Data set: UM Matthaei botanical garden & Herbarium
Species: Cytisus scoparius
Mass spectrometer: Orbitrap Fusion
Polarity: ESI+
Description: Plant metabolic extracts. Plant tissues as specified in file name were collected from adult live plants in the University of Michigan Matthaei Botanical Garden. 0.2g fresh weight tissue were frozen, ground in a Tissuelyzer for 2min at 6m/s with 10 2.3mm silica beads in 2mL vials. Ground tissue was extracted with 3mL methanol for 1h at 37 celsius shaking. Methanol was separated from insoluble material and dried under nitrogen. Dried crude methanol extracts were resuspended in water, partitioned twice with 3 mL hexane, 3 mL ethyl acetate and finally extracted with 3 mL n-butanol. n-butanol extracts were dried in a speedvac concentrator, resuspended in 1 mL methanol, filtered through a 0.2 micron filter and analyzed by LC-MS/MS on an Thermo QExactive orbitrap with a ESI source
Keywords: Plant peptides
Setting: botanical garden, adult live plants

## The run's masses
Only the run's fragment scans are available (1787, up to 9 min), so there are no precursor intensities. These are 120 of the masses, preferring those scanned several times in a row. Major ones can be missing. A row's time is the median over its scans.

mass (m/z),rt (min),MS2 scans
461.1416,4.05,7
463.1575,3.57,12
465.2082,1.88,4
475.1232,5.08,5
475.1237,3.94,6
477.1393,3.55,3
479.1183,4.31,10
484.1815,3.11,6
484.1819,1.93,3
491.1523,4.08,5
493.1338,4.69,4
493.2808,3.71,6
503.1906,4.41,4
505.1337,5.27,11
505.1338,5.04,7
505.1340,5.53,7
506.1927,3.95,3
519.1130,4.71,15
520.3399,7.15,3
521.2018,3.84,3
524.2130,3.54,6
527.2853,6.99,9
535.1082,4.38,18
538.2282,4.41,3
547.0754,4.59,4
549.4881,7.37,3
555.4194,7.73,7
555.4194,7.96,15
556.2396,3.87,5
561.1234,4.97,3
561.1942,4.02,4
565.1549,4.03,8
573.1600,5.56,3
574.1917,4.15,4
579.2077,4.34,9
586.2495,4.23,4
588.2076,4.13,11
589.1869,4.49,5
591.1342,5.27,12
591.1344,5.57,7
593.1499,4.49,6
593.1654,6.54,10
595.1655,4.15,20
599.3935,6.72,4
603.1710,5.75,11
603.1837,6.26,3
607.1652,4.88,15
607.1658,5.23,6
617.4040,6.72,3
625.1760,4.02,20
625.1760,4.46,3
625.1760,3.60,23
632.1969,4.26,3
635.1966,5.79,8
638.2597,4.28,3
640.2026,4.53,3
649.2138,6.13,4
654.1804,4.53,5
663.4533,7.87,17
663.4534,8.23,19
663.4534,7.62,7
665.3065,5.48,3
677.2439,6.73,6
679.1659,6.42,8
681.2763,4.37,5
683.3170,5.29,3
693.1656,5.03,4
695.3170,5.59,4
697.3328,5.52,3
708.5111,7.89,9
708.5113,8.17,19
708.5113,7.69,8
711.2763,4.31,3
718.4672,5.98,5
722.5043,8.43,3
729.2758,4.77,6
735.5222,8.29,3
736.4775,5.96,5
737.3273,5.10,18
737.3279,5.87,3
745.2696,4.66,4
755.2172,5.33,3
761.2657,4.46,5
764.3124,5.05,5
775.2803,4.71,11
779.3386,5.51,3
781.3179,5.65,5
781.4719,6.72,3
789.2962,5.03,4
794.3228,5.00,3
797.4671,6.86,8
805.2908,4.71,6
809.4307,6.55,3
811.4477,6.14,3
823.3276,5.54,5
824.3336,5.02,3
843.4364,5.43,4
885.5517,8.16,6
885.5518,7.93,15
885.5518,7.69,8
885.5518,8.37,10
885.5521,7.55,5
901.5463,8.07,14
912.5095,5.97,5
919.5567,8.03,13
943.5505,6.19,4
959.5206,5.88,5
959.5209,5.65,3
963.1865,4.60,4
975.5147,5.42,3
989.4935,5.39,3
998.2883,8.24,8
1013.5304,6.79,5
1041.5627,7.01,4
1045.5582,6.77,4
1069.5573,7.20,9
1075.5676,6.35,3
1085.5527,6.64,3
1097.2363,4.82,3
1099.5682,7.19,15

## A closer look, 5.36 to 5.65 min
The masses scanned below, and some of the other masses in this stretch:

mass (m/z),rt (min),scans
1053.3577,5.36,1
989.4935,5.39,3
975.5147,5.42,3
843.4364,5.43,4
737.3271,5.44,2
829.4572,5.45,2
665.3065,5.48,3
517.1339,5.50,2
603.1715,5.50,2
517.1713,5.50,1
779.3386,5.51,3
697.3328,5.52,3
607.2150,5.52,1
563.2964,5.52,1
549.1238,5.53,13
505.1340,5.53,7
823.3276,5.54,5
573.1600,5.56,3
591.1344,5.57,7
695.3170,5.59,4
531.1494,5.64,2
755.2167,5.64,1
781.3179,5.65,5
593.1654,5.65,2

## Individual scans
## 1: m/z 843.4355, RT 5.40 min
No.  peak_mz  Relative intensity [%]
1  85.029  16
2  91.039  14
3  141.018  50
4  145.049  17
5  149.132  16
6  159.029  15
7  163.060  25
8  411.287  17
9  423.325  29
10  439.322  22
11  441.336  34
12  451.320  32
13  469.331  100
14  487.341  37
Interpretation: C42H67O17+; most likely C42H66O17 as [M+H]+. No structure assigned. (p = 0.92).
Peaks:
  m/z 487.341 C30H47O5+
  m/z 469.331 C30H45O4+
  m/z 451.320 C30H43O3+
  m/z 441.336 C29H45O3+
  m/z 439.322 C29H43O3+
  m/z 423.325 C29H43O2+
  m/z 163.060 C6H11O5+
  m/z 159.029 C6H7O5+
  m/z 149.132 C11H17+
  m/z 145.049 C6H9O4+
  m/z 141.018 C6H5O4+
  m/z 91.039 C3H7O3+
  m/z 85.029 C4H5O2+

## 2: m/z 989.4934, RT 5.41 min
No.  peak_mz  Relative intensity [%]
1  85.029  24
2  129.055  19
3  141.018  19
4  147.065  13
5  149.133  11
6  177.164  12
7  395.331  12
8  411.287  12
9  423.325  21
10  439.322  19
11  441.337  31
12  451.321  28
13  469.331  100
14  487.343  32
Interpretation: C48H77O21+; most likely C48H76O21 as [M+H]+. No structure assigned. (p = 0.98).
Peaks:
  m/z 487.343 C30H47O5+
  m/z 469.331 C30H45O4+
  m/z 451.321 C30H43O3+
  m/z 441.337 C29H45O3+
  m/z 439.322 C29H43O3+
  m/z 423.325 C29H43O2+
  m/z 395.331 C28H43O+
  m/z 177.164 C13H21+
  m/z 149.133 C11H17+
  m/z 147.065 C6H11O4+
  m/z 141.018 C6H5O4+
  m/z 129.055 C6H9O3+
  m/z 85.029 C4H5O2+

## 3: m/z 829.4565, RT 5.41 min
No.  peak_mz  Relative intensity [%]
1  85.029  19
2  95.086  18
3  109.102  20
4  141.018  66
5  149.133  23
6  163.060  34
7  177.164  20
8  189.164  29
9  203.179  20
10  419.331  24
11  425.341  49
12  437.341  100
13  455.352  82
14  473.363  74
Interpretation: Tentatively CC1(CO)CC2C3=CCC4C5(C)CCC(OC6OC(C(=O)O)C(O)C(O)C6OC6OC(CO)C(O)C(O)C6O)C(C)(CO)C5CCC4(C)C3(C)CCC2(C)C(O)C1O or a related isomer (C42H68O16, [M+H]+). (p = 0.51).
Peaks:
  m/z 473.363 C30H49O4+
  m/z 455.352 C30H47O3+
  m/z 437.341 C30H45O2+
  m/z 425.341 C29H45O2+
  m/z 419.331 C30H43O+
  m/z 203.179 C15H23+
  m/z 189.164 C14H21+
  m/z 177.164 C13H21+
  m/z 163.060 C6H11O5+
  m/z 149.133 C11H17+
  m/z 141.018 C6H5O4+
  m/z 109.102 C8H13+
  m/z 95.086 C7H11+
  m/z 85.029 C4H5O2+

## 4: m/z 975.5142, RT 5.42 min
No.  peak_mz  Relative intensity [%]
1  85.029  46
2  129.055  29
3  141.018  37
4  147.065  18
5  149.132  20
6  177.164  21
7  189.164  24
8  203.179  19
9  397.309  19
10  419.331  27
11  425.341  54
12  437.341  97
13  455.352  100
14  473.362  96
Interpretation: Tentatively CC1OC(OC2C(OC3C(OC4CCC5(C)C(CCC6(C)C5CC=C5C7CC(C)(CO)C(O)C(O)C7(C)CCC56C)C4(C)CO)OC(C(=O)O)C(O)C3O)OC(CO)C(O)C2O)C(O)C(O)C1O or a related isomer (C48H78O20, [M+H]+). (p = 0.52).
Peaks:
  m/z 473.362 C30H49O4+
  m/z 455.352 C30H47O3+
  m/z 437.341 C30H45O2+
  m/z 425.341 C29H45O2+
  m/z 419.331 C30H43O+
  m/z 397.309 C27H41O2+
  m/z 203.179 C15H23+
  m/z 189.164 C14H21+
  m/z 177.164 C13H21+
  m/z 149.132 C11H17+
  m/z 147.065 C6H11O4+
  m/z 141.018 C6H5O4+
  m/z 129.055 C6H9O3+
  m/z 85.029 C4H5O2+

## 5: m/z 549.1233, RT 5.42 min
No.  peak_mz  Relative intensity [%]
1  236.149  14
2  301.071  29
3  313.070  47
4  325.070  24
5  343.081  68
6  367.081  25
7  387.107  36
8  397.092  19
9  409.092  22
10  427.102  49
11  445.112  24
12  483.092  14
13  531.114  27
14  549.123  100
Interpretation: C25H25O14+; most likely C25H24O14 as [M+H]+. No structure assigned. (p = 0.97).
Peaks:
  m/z 549.123 C25H25O14+ (precursor)
  m/z 531.114 C25H23O13+ (H2O lost)
  m/z 483.092 C24H19O11+
  m/z 445.112 C22H21O10+
  m/z 427.102 C22H19O9+
  m/z 409.092 C22H17O8+
  m/z 397.092 C21H17O8+
  m/z 387.107 C20H19O8+
  m/z 367.081 C20H15O7+
  m/z 343.081 C18H15O7+
  m/z 325.070 C18H13O6+
  m/z 313.070 C17H13O6+
  m/z 301.071 C16H13O6+

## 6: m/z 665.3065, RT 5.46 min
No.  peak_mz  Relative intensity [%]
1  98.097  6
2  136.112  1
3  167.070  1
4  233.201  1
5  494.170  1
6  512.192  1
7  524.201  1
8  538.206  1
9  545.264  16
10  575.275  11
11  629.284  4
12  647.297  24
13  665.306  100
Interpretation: Neutral losses: H2O to 647.297, 2 H2O to 629.284. Formula candidates: C36H45N2O10+ 0.59. Top candidate: [M+H]+ of C36H44N2O10. Under C36H45N2O10+: fragments: 647.297 C36H43N2O9+, 629.284 C36H41N2O8+, 575.275 C33H39N2O7+, 545.264 C32H37N2O6+, 98.097 C6H12N+. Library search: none.

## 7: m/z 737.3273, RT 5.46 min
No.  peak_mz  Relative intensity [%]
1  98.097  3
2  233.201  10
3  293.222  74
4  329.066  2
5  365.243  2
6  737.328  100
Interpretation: Formula candidates: C39H49N2O12+ 0.20. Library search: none.

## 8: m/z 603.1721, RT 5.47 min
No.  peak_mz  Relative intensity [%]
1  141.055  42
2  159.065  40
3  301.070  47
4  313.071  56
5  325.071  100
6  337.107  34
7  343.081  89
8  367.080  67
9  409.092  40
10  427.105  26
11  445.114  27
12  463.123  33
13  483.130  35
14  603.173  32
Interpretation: C29H31O14+; most likely C29H30O14 as [M+H]+. No structure assigned. (p = 0.88).
Peaks:
  m/z 603.173 C29H31O14+ (precursor)
  m/z 483.130 C25H23O10+
  m/z 463.123 C22H23O11+
  m/z 445.114 C22H21O10+
  m/z 409.092 C22H17O8+
  m/z 367.080 C20H15O7+
  m/z 343.081 C18H15O7+
  m/z 337.107 C20H17O5+
  m/z 325.071 C18H13O6+
  m/z 313.071 C17H13O6+
  m/z 301.070 C16H13O6+
  m/z 159.065 C7H11O4+
  m/z 141.055 C7H9O3+

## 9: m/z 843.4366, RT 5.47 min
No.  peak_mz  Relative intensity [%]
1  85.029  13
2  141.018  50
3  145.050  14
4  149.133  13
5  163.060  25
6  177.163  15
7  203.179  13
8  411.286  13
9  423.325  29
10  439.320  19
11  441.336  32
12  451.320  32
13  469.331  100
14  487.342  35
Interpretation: C42H67O17+; most likely C42H66O17 as [M+H]+. No structure assigned. (p = 0.92).
Peaks:
  m/z 487.342 C30H47O5+
  m/z 469.331 C30H45O4+
  m/z 451.320 C30H43O3+
  m/z 441.336 C29H45O3+
  m/z 439.320 C29H43O3+
  m/z 423.325 C29H43O2+
  m/z 203.179 C15H23+
  m/z 177.163 C13H21+
  m/z 163.060 C6H11O5+
  m/z 149.133 C11H17+
  m/z 145.050 C6H9O4+
  m/z 141.018 C6H5O4+
  m/z 85.029 C4H5O2+

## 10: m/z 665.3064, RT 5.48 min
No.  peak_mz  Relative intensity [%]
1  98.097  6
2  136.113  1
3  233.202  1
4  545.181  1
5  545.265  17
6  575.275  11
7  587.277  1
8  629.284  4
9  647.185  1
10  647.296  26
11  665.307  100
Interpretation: Neutral losses: H2O to 647.296, 2 H2O to 629.284. Formula candidates: C36H45N2O10+ 0.68. Top candidate: [M+H]+ of C36H44N2O10. Under C36H45N2O10+: assigned ions: 647.296 C36H43N2O9+, 629.284 C36H41N2O8+, 575.275 C33H39N2O7+, 545.265 C32H37N2O6+, 98.097 C6H12N+. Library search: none.

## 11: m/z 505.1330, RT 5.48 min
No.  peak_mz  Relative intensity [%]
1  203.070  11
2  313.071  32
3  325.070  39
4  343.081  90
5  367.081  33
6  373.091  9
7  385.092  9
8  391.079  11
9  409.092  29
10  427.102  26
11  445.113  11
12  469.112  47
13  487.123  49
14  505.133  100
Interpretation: Ion formula C24H25O12+; adduct and structure open. Possibly formed in the source. (p = 1.00).
Peaks:
  m/z 505.133 C24H25O12+ (precursor)
  m/z 487.123 C24H23O11+ (H2O lost)
  m/z 469.112 C24H21O10+ (2 H2O lost)
  m/z 445.113 C22H21O10+ (C2H4O2 lost)
  m/z 427.102 C22H19O9+ (C2H6O3 lost)
  m/z 409.092 C22H17O8+
  m/z 385.092 C20H17O8+
  m/z 373.091 C19H17O8+
  m/z 367.081 C20H15O7+
  m/z 343.081 C18H15O7+
  m/z 325.070 C18H13O6+
  m/z 313.071 C17H13O6+
  m/z 203.070 C12H11O3+

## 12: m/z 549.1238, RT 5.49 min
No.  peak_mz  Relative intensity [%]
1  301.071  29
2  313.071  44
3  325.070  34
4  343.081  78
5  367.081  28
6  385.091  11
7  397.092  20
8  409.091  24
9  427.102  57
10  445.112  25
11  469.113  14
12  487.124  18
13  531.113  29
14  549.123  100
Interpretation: C25H25O14+; most likely C25H24O14 as [M+H]+. No structure assigned. (p = 0.99). Likely class: Flavonoids.
Peaks:
  m/z 549.123 C25H25O14+ (precursor)
  m/z 531.113 C25H23O13+ (H2O lost)
  m/z 487.124 C24H23O11+ (CH2O3 lost)
  m/z 469.113 C24H21O10+ (CH4O4 lost)
  m/z 445.112 C22H21O10+
  m/z 427.102 C22H19O9+
  m/z 409.091 C22H17O8+
  m/z 397.092 C21H17O8+
  m/z 385.091 C20H17O8+
  m/z 367.081 C20H15O7+
  m/z 343.081 C18H15O7+
  m/z 325.070 C18H13O6+
  m/z 313.071 C17H13O6+
  m/z 301.071 C16H13O6+

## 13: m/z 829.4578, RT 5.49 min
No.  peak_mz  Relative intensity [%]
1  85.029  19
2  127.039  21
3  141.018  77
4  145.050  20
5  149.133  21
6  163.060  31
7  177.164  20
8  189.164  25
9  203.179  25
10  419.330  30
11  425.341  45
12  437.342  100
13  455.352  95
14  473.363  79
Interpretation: Tentatively CC1(CO)CC2C3=CCC4C5(C)CCC(OC6OC(C(=O)O)C(O)C(O)C6OC6OC(CO)C(O)C(O)C6O)C(C)(CO)C5CCC4(C)C3(C)CCC2(C)C(O)C1O or a related isomer (C42H68O16, [M+H]+). (p = 0.51).
Peaks:
  m/z 473.363 C30H49O4+
  m/z 455.352 C30H47O3+
  m/z 437.342 C30H45O2+
  m/z 425.341 C29H45O2+
  m/z 419.330 C30H43O+
  m/z 203.179 C15H23+
  m/z 189.164 C14H21+
  m/z 177.164 C13H21+
  m/z 163.060 C6H11O5+
  m/z 149.133 C11H17+
  m/z 145.050 C6H9O4+
  m/z 141.018 C6H5O4+
  m/z 127.039 C6H7O3+
  m/z 85.029 C4H5O2+

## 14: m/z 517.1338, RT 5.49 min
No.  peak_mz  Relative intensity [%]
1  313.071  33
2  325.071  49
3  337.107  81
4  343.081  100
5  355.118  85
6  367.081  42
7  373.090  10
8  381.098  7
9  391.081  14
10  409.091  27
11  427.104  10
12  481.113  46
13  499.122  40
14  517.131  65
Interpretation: C25H25O12+; most likely C25H24O12 as [M+H]+. No structure assigned. (p = 0.85).
Peaks:
  m/z 517.131 C25H25O12+ (precursor)
  m/z 499.122 C25H23O11+ (H2O lost)
  m/z 481.113 C25H21O10+ (2 H2O lost)
  m/z 427.104 C22H19O9+ (C3H6O3 lost)
  m/z 409.091 C22H17O8+
  m/z 391.081 C22H15O7+
  m/z 381.098 C21H17O7+
  m/z 373.090 C19H17O8+
  m/z 367.081 C20H15O7+
  m/z 355.118 C20H19O6+
  m/z 343.081 C18H15O7+
  m/z 337.107 C20H17O5+
  m/z 325.071 C18H13O6+
  m/z 313.071 C17H13O6+

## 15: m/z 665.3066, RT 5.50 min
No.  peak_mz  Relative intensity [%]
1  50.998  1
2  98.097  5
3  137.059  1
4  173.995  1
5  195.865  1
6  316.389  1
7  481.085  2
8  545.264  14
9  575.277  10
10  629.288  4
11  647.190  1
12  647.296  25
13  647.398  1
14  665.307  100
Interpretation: Neutral losses: H2O to 647.296, 2 H2O to 629.288. Formula candidates: C36H45N2O10+ 0.62. Top candidate: [M+H]+ of C36H44N2O10. Under C36H45N2O10+: fragments: 647.296 C36H43N2O9+, 629.288 C36H41N2O8+, 575.277 C33H39N2O7+, 545.264 C32H37N2O6+, 137.059 C8H9O2+, 98.097 C6H12N+. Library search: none.

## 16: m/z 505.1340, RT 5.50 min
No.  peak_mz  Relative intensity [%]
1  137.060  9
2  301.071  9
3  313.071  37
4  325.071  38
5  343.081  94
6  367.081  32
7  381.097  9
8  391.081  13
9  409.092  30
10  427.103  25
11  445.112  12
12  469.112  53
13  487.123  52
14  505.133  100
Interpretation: Ion formula C24H25O12+; adduct and structure open. Possibly formed in the source. (p = 1.00).
Peaks:
  m/z 505.133 C24H25O12+ (precursor)
  m/z 487.123 C24H23O11+ (H2O lost)
  m/z 469.112 C24H21O10+ (2 H2O lost)
  m/z 445.112 C22H21O10+ (C2H4O2 lost)
  m/z 427.103 C22H19O9+ (C2H6O3 lost)
  m/z 409.092 C22H17O8+
  m/z 391.081 C22H15O7+
  m/z 381.097 C21H17O7+
  m/z 367.081 C20H15O7+
  m/z 343.081 C18H15O7+
  m/z 325.071 C18H13O6+
  m/z 313.071 C17H13O6+
  m/z 301.071 C16H13O6+
  m/z 137.060 C8H9O2+

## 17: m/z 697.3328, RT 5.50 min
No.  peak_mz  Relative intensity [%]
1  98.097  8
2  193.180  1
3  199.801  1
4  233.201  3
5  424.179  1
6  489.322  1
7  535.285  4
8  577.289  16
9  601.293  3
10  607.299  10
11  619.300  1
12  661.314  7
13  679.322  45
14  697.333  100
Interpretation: Neutral losses: H2O to 679.322, 2 H2O to 661.314. Formula candidates: C37H49N2O11+ 0.72. Top candidate: [M+H]+ of C37H48N2O11. Under C37H49N2O11+: fragments: 679.322 C37H47N2O10+, 661.314 C37H45N2O9+, 601.293 C35H41N2O7+, 577.289 C33H41N2O7+, 233.201 C15H25N2+, 98.097 C6H12N+. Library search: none.

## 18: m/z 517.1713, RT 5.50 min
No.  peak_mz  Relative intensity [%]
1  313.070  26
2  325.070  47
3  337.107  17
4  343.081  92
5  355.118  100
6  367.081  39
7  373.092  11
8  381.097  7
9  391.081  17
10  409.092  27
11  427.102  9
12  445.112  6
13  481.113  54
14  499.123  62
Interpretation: C26H29O11+; most likely C26H28O11 as [M+H]+. No structure assigned. (p = 0.77).
Peaks:
  m/z 445.112 C22H21O10+ (C4H8O lost)
  m/z 427.102 C22H19O9+ (C4H10O2 lost)
  m/z 381.097 C21H17O7+
  m/z 373.092 C19H17O8+
  m/z 367.081 C20H15O7+
  m/z 355.118 C20H19O6+
  m/z 343.081 C18H15O7+
  m/z 337.107 C20H17O5+
  m/z 325.070 C18H13O6+
  m/z 313.070 C17H13O6+

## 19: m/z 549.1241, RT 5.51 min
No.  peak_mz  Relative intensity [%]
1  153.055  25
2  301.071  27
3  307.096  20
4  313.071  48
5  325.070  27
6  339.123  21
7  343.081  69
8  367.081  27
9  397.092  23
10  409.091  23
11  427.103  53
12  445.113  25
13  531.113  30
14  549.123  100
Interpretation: C25H25O14+; most likely C25H24O14 as [M+H]+. No structure assigned. (p = 0.97).
Peaks:
  m/z 549.123 C25H25O14+ (precursor)
  m/z 531.113 C25H23O13+ (H2O lost)
  m/z 445.113 C22H21O10+
  m/z 427.103 C22H19O9+
  m/z 409.091 C22H17O8+
  m/z 397.092 C21H17O8+
  m/z 367.081 C20H15O7+
  m/z 343.081 C18H15O7+
  m/z 339.123 C20H19O5+
  m/z 325.070 C18H13O6+
  m/z 313.071 C17H13O6+
  m/z 307.096 C19H15O4+
  m/z 301.071 C16H13O6+
  m/z 153.055 C8H9O3+

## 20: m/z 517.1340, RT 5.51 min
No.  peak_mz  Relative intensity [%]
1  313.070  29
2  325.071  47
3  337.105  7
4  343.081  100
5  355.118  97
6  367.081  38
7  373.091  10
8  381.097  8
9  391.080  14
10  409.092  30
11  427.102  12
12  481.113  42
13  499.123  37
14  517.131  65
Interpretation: C25H25O12+; most likely C25H24O12 as [M+H]+. No structure assigned. (p = 0.85).
Peaks:
  m/z 517.131 C25H25O12+ (precursor)
  m/z 499.123 C25H23O11+ (H2O lost)
  m/z 481.113 C25H21O10+ (2 H2O lost)
  m/z 427.102 C22H19O9+ (C3H6O3 lost)
  m/z 409.092 C22H17O8+
  m/z 391.080 C22H15O7+
  m/z 381.097 C21H17O7+
  m/z 373.091 C19H17O8+
  m/z 367.081 C20H15O7+
  m/z 355.118 C20H19O6+
  m/z 343.081 C18H15O7+
  m/z 325.071 C18H13O6+
  m/z 313.070 C17H13O6+

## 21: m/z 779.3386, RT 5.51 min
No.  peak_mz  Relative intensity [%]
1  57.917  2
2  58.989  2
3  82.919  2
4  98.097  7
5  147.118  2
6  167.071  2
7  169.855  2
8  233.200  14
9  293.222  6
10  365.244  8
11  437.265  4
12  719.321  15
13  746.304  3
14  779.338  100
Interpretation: By mass alone: 167.071 C9H11O3+, 98.097 C6H12N+. No formula scored well. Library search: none.

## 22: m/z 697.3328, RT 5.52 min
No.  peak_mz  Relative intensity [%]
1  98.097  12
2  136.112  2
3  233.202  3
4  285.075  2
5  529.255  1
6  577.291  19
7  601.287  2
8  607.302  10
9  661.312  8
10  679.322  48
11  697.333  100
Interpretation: Neutral losses: H2O to 679.322, 2 H2O to 661.312. Formula candidates: C37H49N2O11+ 0.56. Top candidate: [M+H]+ of C37H48N2O11. Under C37H49N2O11+: assigned ions: 679.322 C37H47N2O10+, 661.312 C37H45N2O9+, 607.302 C34H43N2O8+, 577.291 C33H41N2O7+, 285.075 C16H13O5+, 233.202 C15H25N2+, 98.097 C6H12N+. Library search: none.

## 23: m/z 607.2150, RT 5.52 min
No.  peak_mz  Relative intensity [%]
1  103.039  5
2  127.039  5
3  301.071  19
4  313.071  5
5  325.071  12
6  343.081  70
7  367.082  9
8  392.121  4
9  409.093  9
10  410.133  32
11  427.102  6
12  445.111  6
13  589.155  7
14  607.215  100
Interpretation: By mass alone: 127.039 C6H7O3+, 103.039 C4H7O3+. No formula scored well. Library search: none.

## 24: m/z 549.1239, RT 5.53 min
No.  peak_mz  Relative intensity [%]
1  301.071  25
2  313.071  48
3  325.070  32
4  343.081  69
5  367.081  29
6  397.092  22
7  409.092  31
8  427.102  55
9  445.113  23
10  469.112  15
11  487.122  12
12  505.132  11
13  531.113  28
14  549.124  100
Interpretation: C25H25O14+; most likely C25H24O14 as [M+H]+. No structure assigned. (p = 0.99).
Peaks:
  m/z 549.124 C25H25O14+ (precursor)
  m/z 531.113 C25H23O13+ (H2O lost)
  m/z 505.132 C24H25O12+ (CO2 lost)
  m/z 487.122 C24H23O11+ (CH2O3 lost)
  m/z 469.112 C24H21O10+ (CH4O4 lost)
  m/z 445.113 C22H21O10+
  m/z 427.102 C22H19O9+
  m/z 409.092 C22H17O8+
  m/z 397.092 C21H17O8+
  m/z 367.081 C20H15O7+
  m/z 343.081 C18H15O7+
  m/z 325.070 C18H13O6+
  m/z 313.071 C17H13O6+
  m/z 301.071 C16H13O6+

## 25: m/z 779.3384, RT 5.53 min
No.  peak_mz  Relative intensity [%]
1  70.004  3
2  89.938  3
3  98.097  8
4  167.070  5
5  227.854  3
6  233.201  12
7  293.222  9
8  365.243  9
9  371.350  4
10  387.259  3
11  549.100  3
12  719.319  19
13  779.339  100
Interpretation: Neutral losses: C2H4O2 to 719.319. By mass alone: 98.097 C6H12N+. No formula scored well. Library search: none.

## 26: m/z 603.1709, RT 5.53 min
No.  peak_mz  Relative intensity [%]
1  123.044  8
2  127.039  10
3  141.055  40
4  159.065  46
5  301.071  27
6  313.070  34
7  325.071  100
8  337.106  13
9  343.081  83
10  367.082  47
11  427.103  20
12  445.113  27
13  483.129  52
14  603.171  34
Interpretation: C29H31O14+; most likely C29H30O14 as [M+H]+. No structure assigned. (p = 0.88).
Peaks:
  m/z 603.171 C29H31O14+ (precursor)
  m/z 483.129 C25H23O10+
  m/z 445.113 C22H21O10+
  m/z 427.103 C22H19O9+
  m/z 367.082 C20H15O7+
  m/z 343.081 C18H15O7+
  m/z 337.106 C20H17O5+
  m/z 325.071 C18H13O6+
  m/z 313.070 C17H13O6+
  m/z 301.071 C16H13O6+
  m/z 159.065 C7H11O4+
  m/z 141.055 C7H9O3+
  m/z 127.039 C6H7O3+
  m/z 123.044 C7H7O2+

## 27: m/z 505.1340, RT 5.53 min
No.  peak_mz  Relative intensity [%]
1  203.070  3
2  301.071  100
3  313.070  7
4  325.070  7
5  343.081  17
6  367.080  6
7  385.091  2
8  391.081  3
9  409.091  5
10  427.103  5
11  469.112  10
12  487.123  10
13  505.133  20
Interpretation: Ion formula C24H25O12+; adduct and structure open. Possibly formed in the source. (p = 1.00).
Peaks:
  m/z 505.133 C24H25O12+ (precursor)
  m/z 487.123 C24H23O11+ (H2O lost)
  m/z 469.112 C24H21O10+ (2 H2O lost)
  m/z 427.103 C22H19O9+ (C2H6O3 lost)
  m/z 409.091 C22H17O8+
  m/z 367.080 C20H15O7+
  m/z 343.081 C18H15O7+
  m/z 325.070 C18H13O6+
  m/z 313.070 C17H13O6+
  m/z 301.071 C16H13O6+

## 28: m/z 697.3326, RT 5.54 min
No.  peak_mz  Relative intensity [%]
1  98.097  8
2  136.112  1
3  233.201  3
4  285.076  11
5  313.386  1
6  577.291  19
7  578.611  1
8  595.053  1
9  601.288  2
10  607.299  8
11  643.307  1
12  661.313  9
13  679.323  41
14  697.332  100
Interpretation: Neutral losses: H2O to 679.323, 2 H2O to 661.313. Formula candidates: C37H49N2O11+ 0.61. Top candidate: [M+H]+ of C37H48N2O11. Under C37H49N2O11+: assigned product ions: 679.323 C37H47N2O10+, 661.313 C37H45N2O9+, 577.291 C33H41N2O7+, 285.076 C16H13O5+, 233.201 C15H25N2+, 98.097 C6H12N+. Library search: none.

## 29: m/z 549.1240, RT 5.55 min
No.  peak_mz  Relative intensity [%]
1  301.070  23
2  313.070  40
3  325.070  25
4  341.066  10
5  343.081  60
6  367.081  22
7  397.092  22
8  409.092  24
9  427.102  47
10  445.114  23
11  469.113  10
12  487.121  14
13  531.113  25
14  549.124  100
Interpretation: C25H25O14+; most likely C25H24O14 as [M+H]+. No structure assigned. (p = 0.99). Likely class: Flavonoids.
Peaks:
  m/z 549.124 C25H25O14+ (precursor)
  m/z 531.113 C25H23O13+ (H2O lost)
  m/z 487.121 C24H23O11+ (CH2O3 lost)
  m/z 469.113 C24H21O10+ (CH4O4 lost)
  m/z 445.114 C22H21O10+
  m/z 427.102 C22H19O9+
  m/z 409.092 C22H17O8+
  m/z 397.092 C21H17O8+
  m/z 367.081 C20H15O7+
  m/z 343.081 C18H15O7+
  m/z 341.066 C18H13O7+
  m/z 325.070 C18H13O6+
  m/z 313.070 C17H13O6+
  m/z 301.070 C16H13O6+

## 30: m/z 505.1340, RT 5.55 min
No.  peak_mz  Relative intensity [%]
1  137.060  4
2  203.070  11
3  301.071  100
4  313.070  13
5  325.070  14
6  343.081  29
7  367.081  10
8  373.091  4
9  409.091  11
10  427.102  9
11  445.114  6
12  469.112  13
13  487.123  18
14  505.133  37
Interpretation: Ion formula C24H25O12+; adduct and structure open. Possibly formed in the source. (p = 1.00).
Peaks:
  m/z 505.133 C24H25O12+ (precursor)
  m/z 487.123 C24H23O11+ (H2O lost)
  m/z 469.112 C24H21O10+ (2 H2O lost)
  m/z 445.114 C22H21O10+ (C2H4O2 lost)
  m/z 427.102 C22H19O9+ (C2H6O3 lost)
  m/z 409.091 C22H17O8+
  m/z 373.091 C19H17O8+
  m/z 367.081 C20H15O7+
  m/z 343.081 C18H15O7+
  m/z 325.070 C18H13O6+
  m/z 313.070 C17H13O6+
  m/z 301.071 C16H13O6+
  m/z 203.070 C12H11O3+

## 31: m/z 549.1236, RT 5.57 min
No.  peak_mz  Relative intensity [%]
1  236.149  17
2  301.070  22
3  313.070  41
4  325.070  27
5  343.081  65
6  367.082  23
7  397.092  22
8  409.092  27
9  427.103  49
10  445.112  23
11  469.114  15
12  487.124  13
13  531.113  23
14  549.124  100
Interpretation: C25H25O14+; most likely C25H24O14 as [M+H]+. No structure assigned. (p = 0.99).
Peaks:
  m/z 549.124 C25H25O14+ (precursor)
  m/z 531.113 C25H23O13+ (H2O lost)
  m/z 487.124 C24H23O11+ (CH2O3 lost)
  m/z 469.114 C24H21O10+ (CH4O4 lost)
  m/z 445.112 C22H21O10+
  m/z 427.103 C22H19O9+
  m/z 409.092 C22H17O8+
  m/z 397.092 C21H17O8+
  m/z 367.082 C20H15O7+
  m/z 343.081 C18H15O7+
  m/z 325.070 C18H13O6+
  m/z 313.070 C17H13O6+
  m/z 301.070 C16H13O6+

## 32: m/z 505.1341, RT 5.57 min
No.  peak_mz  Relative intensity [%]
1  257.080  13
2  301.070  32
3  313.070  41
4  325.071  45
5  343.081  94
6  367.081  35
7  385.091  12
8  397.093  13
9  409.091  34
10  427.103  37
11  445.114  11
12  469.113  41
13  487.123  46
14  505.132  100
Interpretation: Ion formula C24H25O12+; adduct and structure open. Possibly formed in the source. (p = 1.00).
Peaks:
  m/z 505.132 C24H25O12+ (precursor)
  m/z 487.123 C24H23O11+ (H2O lost)
  m/z 469.113 C24H21O10+ (2 H2O lost)
  m/z 445.114 C22H21O10+ (C2H4O2 lost)
  m/z 427.103 C22H19O9+ (C2H6O3 lost)
  m/z 409.091 C22H17O8+
  m/z 397.093 C21H17O8+
  m/z 385.091 C20H17O8+
  m/z 367.081 C20H15O7+
  m/z 343.081 C18H15O7+
  m/z 325.071 C18H13O6+
  m/z 313.070 C17H13O6+
  m/z 301.070 C16H13O6+
  m/z 257.080 C15H13O4+

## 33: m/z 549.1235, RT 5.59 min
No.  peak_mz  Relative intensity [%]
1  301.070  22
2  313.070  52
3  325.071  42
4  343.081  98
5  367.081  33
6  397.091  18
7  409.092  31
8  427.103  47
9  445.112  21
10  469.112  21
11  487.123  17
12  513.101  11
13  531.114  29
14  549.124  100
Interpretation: C25H25O14+; most likely C25H24O14 as [M+H]+. No structure assigned. (p = 1.00).
Peaks:
  m/z 549.124 C25H25O14+ (precursor)
  m/z 531.114 C25H23O13+ (H2O lost)
  m/z 513.101 C25H21O12+ (2 H2O lost)
  m/z 487.123 C24H23O11+ (CH2O3 lost)
  m/z 469.112 C24H21O10+ (CH4O4 lost)
  m/z 445.112 C22H21O10+
  m/z 427.103 C22H19O9+
  m/z 409.092 C22H17O8+
  m/z 397.091 C21H17O8+
  m/z 367.081 C20H15O7+
  m/z 343.081 C18H15O7+
  m/z 325.071 C18H13O6+
  m/z 313.070 C17H13O6+
  m/z 301.070 C16H13O6+

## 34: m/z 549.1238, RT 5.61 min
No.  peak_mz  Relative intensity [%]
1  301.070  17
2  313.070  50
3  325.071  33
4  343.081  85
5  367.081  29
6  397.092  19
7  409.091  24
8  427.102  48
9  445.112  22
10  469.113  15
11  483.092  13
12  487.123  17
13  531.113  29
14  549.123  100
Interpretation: C25H25O14+; most likely C25H24O14 as [M+H]+. No structure assigned. (p = 1.00).
Peaks:
  m/z 549.123 C25H25O14+ (precursor)
  m/z 531.113 C25H23O13+ (H2O lost)
  m/z 487.123 C24H23O11+ (CH2O3 lost)
  m/z 483.092 C24H19O11+
  m/z 469.113 C24H21O10+ (CH4O4 lost)
  m/z 445.112 C22H21O10+
  m/z 427.102 C22H19O9+
  m/z 409.091 C22H17O8+
  m/z 397.092 C21H17O8+
  m/z 367.081 C20H15O7+
  m/z 343.081 C18H15O7+
  m/z 325.071 C18H13O6+
  m/z 313.070 C17H13O6+
  m/z 301.070 C16H13O6+

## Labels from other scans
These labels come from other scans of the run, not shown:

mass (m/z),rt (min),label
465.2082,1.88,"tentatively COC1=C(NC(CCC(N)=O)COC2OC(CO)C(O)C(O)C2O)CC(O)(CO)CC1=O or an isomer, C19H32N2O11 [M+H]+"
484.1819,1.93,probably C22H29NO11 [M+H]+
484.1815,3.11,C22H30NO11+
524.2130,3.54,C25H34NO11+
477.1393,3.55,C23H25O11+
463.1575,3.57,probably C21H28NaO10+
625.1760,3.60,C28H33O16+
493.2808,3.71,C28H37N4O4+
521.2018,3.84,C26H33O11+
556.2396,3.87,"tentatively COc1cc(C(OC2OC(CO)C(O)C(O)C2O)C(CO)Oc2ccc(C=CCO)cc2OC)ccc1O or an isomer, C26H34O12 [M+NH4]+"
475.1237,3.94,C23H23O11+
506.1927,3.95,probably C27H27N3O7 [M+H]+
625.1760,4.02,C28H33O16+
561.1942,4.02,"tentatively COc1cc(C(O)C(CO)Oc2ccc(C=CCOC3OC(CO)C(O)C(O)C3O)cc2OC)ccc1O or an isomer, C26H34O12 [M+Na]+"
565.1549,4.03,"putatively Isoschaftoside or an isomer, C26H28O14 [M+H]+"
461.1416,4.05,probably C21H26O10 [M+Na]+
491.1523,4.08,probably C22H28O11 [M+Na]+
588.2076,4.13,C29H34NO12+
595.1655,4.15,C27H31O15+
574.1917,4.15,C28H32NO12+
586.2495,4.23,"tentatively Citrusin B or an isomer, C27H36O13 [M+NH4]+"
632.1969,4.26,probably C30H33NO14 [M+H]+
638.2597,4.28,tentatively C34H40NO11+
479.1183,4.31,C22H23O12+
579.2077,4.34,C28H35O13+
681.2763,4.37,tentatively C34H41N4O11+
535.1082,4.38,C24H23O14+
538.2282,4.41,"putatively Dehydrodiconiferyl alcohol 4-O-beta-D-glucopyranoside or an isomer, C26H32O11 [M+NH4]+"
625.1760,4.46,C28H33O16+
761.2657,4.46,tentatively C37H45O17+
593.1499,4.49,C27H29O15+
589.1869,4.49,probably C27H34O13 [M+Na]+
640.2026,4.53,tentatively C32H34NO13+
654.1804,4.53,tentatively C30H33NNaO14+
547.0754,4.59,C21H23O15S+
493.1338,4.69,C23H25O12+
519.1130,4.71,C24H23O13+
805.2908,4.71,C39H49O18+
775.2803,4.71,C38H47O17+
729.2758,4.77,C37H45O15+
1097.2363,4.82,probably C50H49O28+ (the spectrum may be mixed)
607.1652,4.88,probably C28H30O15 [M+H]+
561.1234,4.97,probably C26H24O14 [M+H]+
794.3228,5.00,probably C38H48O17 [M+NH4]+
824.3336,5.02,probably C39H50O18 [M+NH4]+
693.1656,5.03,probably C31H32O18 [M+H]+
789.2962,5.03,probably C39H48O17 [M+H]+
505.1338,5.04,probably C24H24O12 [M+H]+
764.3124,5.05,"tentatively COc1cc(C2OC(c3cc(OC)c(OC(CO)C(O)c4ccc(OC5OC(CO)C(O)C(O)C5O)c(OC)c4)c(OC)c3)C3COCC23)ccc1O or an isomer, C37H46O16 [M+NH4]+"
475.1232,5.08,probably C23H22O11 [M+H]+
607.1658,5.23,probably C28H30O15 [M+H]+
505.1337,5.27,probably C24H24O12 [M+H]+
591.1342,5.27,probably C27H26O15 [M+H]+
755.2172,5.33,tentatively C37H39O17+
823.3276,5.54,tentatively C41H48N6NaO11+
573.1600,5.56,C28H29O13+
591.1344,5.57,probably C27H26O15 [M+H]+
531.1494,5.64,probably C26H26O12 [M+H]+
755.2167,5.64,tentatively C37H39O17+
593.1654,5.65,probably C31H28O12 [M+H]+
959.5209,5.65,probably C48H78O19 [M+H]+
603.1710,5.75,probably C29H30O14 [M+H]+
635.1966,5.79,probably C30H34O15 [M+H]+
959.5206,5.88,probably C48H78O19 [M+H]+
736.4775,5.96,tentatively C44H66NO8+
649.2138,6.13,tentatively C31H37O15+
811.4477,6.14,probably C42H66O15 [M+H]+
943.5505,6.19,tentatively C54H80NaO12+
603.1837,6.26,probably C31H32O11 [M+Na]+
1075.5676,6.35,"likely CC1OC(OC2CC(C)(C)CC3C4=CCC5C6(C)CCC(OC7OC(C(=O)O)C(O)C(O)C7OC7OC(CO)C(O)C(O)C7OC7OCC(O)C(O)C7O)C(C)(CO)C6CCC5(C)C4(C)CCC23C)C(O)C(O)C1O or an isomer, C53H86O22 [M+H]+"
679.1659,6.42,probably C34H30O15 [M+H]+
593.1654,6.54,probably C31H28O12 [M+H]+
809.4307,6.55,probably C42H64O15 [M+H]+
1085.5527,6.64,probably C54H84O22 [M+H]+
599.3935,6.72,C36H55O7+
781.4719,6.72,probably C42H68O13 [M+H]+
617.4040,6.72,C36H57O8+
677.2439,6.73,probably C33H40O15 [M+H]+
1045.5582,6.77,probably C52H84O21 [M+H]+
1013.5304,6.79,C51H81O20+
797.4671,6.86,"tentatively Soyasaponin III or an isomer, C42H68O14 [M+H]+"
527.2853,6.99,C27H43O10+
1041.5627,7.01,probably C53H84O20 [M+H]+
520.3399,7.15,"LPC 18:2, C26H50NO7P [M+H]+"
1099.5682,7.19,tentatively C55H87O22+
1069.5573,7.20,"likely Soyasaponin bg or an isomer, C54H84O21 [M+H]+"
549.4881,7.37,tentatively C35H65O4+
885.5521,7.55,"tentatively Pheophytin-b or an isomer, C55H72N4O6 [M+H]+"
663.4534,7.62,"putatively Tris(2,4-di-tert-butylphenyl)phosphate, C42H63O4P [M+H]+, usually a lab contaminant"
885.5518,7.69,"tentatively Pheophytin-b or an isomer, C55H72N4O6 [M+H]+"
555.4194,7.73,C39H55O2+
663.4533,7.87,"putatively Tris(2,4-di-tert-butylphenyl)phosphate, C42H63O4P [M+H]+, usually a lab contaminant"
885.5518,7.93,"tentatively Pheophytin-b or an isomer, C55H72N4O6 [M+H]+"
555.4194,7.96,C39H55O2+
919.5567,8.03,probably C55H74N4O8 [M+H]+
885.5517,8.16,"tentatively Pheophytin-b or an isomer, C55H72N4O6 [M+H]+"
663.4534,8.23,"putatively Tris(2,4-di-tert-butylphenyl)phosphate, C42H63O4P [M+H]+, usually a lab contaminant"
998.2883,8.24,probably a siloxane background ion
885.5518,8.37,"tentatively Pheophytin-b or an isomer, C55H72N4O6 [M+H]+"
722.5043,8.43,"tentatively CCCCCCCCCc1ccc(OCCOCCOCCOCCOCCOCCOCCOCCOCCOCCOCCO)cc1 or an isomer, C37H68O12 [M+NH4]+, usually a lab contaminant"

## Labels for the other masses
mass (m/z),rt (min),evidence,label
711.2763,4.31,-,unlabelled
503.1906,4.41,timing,probably [M+H-H2O]+ of the molecule that gives 538.2282 (C26H32O11)
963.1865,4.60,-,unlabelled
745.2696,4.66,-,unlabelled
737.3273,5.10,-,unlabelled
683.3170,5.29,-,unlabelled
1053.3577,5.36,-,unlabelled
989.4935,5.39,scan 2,probably C48H76O21 [M+H]+
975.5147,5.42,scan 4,"tentatively CC1OC(OC2C(OC3C(OC4CCC5(C)C(CCC6(C)C5CC=C5C7CC(C)(CO)C(O)C(O)C7(C)CCC56C)C4(C)CO)OC(C(=O)O)C(O)C3O)OC(CO)C(O)C2O)C(O)C(O)C1O or an isomer, C48H78O20 [M+H]+"
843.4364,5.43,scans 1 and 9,probably C42H66O17 [M+H]+
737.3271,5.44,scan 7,unlabelled
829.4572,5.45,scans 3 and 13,"tentatively CC1(CO)CC2C3=CCC4C5(C)CCC(OC6OC(C(=O)O)C(O)C(O)C6OC6OC(CO)C(O)C(O)C6O)C(C)(CO)C5CCC4(C)C3(C)CCC2(C)C(O)C1O or an isomer, C42H68O16 [M+H]+"
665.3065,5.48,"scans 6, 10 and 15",unlabelled
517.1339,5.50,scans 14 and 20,probably C25H24O12 [M+H]+
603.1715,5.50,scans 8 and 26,probably C29H30O14 [M+H]+
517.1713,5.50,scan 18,probably C26H28O11 [M+H]+
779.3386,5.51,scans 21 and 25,unlabelled
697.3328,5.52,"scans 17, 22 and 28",unlabelled
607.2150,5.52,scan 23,unlabelled
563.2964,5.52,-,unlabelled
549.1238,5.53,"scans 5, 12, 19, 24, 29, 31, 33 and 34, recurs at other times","probably C25H24O14 [M+H]+ (perhaps background, or a peak's tail)"
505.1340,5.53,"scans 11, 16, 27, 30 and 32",C24H25O12+
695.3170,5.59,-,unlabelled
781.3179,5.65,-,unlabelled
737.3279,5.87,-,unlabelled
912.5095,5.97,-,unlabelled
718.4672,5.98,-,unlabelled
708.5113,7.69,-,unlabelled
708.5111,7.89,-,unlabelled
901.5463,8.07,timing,probably [M+H-H2O]+ of the molecule that gives 919.5567 (C55H74N4O8)
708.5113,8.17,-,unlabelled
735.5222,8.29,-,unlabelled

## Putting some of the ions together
- At 4.41 min, 2 masses probably come from one molecule, putatively Dehydrodiconiferyl alcohol 4-O-beta-D-glucopyranoside or an isomer (C26H32O11): 538.2282 [M+NH4]+ and 503.1906 [M+H-H2O]+.
- At 8.03 min, 2 masses probably come from one molecule, C55H74N4O8: 919.5567 [M+H]+ and 901.5463 [M+H-H2O]+.